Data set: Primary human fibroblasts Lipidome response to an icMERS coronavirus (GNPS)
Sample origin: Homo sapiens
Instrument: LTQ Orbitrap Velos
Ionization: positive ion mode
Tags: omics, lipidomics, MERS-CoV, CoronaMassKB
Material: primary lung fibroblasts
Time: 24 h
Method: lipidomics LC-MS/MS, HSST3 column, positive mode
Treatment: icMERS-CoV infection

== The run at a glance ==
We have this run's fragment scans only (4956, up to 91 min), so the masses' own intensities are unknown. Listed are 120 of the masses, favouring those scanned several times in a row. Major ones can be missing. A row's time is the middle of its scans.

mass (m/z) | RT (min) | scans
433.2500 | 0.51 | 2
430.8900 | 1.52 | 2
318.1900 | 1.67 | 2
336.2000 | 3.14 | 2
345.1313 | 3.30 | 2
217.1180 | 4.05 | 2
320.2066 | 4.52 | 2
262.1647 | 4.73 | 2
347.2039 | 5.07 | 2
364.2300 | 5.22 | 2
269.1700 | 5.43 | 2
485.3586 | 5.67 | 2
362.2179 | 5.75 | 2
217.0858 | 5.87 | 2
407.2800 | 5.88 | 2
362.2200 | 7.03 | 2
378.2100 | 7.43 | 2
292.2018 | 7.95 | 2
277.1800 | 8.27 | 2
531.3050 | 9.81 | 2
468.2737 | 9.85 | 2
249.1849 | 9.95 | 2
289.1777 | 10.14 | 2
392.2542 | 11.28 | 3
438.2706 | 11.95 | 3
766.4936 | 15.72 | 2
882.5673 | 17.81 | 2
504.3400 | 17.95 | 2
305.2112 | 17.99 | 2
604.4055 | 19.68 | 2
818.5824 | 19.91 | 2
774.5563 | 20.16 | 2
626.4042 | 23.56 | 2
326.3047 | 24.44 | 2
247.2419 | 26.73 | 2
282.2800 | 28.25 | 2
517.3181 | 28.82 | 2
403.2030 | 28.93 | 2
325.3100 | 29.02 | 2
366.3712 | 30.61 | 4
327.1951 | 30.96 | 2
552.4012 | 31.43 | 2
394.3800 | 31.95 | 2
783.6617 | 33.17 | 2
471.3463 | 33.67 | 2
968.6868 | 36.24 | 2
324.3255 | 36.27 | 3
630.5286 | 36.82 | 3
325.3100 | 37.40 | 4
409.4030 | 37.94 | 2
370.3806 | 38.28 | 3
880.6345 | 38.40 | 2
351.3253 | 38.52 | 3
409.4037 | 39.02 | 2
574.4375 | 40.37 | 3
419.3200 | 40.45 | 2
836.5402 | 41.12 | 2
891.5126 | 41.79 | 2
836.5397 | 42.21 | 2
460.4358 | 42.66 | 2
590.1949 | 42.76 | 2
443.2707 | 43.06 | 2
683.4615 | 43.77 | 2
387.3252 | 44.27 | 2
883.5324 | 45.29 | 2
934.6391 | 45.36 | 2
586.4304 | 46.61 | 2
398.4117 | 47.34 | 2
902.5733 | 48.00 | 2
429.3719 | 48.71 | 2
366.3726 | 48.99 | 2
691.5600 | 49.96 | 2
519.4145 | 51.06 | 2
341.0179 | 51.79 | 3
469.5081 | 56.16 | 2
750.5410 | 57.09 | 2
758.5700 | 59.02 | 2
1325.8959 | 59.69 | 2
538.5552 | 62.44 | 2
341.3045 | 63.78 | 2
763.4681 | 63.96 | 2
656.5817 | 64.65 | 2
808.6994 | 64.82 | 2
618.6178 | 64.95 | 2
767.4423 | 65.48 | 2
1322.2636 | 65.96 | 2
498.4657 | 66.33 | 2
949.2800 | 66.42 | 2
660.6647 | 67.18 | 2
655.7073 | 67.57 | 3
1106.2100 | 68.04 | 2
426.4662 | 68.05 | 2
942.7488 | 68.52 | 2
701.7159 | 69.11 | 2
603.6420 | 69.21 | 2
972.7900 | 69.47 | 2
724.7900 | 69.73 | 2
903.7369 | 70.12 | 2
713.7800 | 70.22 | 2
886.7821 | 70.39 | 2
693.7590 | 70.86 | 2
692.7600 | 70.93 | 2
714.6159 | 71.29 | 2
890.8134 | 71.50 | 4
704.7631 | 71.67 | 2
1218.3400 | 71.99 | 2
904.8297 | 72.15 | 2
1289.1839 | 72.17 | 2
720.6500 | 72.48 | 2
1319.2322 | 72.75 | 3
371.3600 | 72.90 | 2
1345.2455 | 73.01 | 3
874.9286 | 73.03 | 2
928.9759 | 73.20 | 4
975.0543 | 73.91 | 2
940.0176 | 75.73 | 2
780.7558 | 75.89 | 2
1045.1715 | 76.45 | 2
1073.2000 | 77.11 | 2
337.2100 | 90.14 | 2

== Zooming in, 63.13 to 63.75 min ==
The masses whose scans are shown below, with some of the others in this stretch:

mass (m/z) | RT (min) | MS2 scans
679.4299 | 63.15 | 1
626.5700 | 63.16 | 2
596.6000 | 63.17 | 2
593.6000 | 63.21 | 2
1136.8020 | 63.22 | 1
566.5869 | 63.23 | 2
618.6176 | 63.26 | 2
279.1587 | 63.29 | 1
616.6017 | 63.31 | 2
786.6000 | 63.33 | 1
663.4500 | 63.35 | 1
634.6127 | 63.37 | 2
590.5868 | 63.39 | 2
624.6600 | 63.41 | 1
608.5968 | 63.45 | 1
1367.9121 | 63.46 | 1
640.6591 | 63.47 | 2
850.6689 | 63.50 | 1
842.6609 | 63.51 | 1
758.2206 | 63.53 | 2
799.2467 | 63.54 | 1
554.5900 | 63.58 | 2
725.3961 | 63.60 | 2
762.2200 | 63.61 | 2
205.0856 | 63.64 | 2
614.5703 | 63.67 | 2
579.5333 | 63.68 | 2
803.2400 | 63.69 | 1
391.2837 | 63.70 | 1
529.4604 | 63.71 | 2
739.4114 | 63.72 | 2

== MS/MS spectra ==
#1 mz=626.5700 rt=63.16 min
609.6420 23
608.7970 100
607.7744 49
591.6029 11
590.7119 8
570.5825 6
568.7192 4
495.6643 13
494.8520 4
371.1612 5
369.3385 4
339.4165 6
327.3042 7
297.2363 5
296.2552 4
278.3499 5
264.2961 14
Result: Ion formula probably C38H76NO5+.

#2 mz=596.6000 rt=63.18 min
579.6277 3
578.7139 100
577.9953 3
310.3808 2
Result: Ion formula C38H78NO3+; adduct and structure open. This scan alone may not settle the call.

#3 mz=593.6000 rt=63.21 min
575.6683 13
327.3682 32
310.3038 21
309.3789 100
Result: Ion formula C38H77N2O2+; adduct and structure open. This scan alone may not settle the call. Some main peaks are unassigned, so the spectrum may be mixed.

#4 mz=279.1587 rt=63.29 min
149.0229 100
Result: C16H23O4+; most likely C16H22O4 as [M+H]+. No structure assigned. This scan alone may not settle the call.
Annotated peaks: 149.0229 C8H5O3+

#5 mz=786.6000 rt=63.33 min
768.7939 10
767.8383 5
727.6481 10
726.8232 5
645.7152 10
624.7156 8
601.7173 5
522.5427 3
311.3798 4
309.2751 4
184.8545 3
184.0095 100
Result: Ion formula probably C44H85NO8P+.

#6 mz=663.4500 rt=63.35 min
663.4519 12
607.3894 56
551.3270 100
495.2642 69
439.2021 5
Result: Likely Tris(2,4-di-tert-butylphenyl)phosphate, CC(C)(C)c1ccc(OP(=O)(Oc2ccc(C(C)(C)C)cc2C(C)(C)C)Oc2ccc(C(C)(C)C)cc2C(C)(C)C)c(C(C)(C)C)c1 or a close isomer (C42H63O4P, [M+H]+). Likely class: Organic phosphoric acids and derivatives.
Annotated peaks: 439.2021 C26H32O4P+; 495.2642 C30H40O4P+; 551.3270 C34H48O4P+; 607.3894 C38H56O4P+ (C4H8 lost); 663.4519 C42H64O4P+ precursor
Ranked candidates for C42H63O4P [M+H]+: Tris(2,4-di-tert-butylphenyl)phosphate, CC(C)(C)c1ccc(OP(=O)(Oc2ccc(C(C)(C)C)cc2C(C)(C)C)Oc2ccc(C(C)(C)C)cc2C(C)(C)C)c(C(C)(C)C)c1: 40%; tris(3,5-ditert-butylphenyl) phosphate, CC(C)(C)c1cc(OP(=O)(Oc2cc(C(C)(C)C)cc(C(C)(C)C)c2)Oc2cc(C(C)(C)C)cc(C(C)(C)C)c2)cc(C(C)(C)C)c1: 4%; not listed: 56%

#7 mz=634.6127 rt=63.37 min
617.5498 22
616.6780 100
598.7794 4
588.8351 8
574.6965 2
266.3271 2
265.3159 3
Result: Ion formula C41H80NO3+; adduct and structure open. This scan alone may not settle the call. Some main peaks are unassigned, so the spectrum may be mixed.

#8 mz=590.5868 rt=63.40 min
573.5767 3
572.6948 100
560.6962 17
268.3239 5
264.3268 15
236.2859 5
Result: Ion formula C39H76NO2+; adduct and structure open. This scan alone may not settle the call. Some main peaks are unassigned, so the spectrum may be mixed.

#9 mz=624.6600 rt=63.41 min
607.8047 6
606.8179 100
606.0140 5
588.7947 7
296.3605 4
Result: Ion formula probably C41H86NO2+. This scan alone may not settle the call.

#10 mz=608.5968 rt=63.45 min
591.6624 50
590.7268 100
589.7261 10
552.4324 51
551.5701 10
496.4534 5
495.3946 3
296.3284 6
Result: Reads as inorganic or metal-containing ion.

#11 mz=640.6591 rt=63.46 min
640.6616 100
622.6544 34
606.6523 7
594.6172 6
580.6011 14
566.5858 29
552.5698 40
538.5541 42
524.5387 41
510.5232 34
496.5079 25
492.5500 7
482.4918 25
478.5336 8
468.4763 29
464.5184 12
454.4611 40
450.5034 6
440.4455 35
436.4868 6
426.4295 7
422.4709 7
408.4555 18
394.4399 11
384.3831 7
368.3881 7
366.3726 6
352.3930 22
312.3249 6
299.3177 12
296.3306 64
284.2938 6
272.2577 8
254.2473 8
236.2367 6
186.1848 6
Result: Formula candidates: C41H86NO3+ 0.35.

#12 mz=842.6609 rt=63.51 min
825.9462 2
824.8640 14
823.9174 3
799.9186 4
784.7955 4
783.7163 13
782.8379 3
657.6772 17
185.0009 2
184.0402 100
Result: Ion formula probably C48H93NO8P+.

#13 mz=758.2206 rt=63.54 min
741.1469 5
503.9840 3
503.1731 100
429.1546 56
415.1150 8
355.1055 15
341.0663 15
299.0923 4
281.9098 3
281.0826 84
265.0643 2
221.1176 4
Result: Reads as siloxane background ion. This scan alone may not settle the call.

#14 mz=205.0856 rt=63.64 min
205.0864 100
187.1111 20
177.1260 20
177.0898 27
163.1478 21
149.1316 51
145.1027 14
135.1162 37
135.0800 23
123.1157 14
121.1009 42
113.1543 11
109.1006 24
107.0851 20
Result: Ion formula C12H13O3+; adduct and structure open.

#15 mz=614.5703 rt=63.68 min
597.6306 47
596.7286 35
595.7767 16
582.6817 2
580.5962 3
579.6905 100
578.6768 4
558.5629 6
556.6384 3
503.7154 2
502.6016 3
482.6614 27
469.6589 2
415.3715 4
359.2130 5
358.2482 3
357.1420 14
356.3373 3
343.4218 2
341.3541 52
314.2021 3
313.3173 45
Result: Ion formula probably C37H76NO5+. This scan alone may not settle the call. Some main peaks are unassigned, so the spectrum may be mixed.

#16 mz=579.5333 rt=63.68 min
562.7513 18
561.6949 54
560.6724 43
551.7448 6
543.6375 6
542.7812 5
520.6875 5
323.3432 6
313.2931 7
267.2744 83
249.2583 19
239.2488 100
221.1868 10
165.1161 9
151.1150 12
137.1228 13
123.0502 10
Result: Ion formula C37H71O4+; adduct and structure open. This scan alone may not settle the call.

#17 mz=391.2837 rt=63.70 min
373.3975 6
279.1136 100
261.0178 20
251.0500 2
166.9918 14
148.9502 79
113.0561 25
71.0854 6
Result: Ion formula probably C24H39O4+. This scan alone may not settle the call. Some main peaks are unassigned, so the spectrum may be mixed.

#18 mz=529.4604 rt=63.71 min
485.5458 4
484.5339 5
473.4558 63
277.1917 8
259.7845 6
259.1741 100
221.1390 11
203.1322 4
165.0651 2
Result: Ion formula C35H61O3+; adduct and structure open. This scan alone may not settle the call. Some main peaks are unassigned, so the spectrum may be mixed.

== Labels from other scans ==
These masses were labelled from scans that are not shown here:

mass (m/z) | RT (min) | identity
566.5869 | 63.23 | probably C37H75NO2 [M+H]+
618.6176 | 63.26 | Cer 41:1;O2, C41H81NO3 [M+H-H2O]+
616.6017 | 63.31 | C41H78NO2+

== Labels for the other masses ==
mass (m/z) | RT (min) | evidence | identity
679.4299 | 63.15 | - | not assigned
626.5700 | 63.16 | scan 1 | tentatively C38H76NO5+
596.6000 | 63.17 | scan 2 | probably C38H78NO3+
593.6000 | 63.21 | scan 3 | probably C38H77N2O2+ (the spectrum may be mixed)
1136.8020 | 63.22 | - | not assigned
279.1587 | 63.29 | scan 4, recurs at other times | probably C16H22O4 [M+H]+ (perhaps background, or a peak's tail)
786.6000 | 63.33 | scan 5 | tentatively C44H85NO8P+
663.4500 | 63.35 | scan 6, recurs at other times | likely Tris(2,4-di-tert-butylphenyl)phosphate or an isomer, C42H63O4P [M+H]+, usually a lab contaminant (perhaps background, or a peak's tail)
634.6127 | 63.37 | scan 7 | probably C41H80NO3+ (the spectrum may be mixed)
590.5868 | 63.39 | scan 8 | probably C39H76NO2+ (the spectrum may be mixed)
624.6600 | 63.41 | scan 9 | tentatively C41H86NO2+
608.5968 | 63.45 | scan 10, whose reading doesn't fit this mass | not assigned
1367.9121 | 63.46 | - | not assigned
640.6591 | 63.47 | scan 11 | not assigned
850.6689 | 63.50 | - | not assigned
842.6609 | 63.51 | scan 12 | tentatively C48H93NO8P+
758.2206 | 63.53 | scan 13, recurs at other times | probably a siloxane background ion (perhaps background, or a peak's tail)
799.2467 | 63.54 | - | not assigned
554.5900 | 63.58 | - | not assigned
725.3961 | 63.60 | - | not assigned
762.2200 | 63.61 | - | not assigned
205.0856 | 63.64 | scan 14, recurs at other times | probably C12H13O3+ (perhaps background, or a peak's tail)
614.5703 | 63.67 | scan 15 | tentatively C37H76NO5+ (the spectrum may be mixed)
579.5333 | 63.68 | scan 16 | probably C37H71O4+
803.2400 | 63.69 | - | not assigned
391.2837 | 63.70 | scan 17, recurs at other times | tentatively C24H39O4+ (the spectrum may be mixed) (perhaps background, or a peak's tail)
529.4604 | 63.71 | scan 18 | probably C35H61O3+ (the spectrum may be mixed)
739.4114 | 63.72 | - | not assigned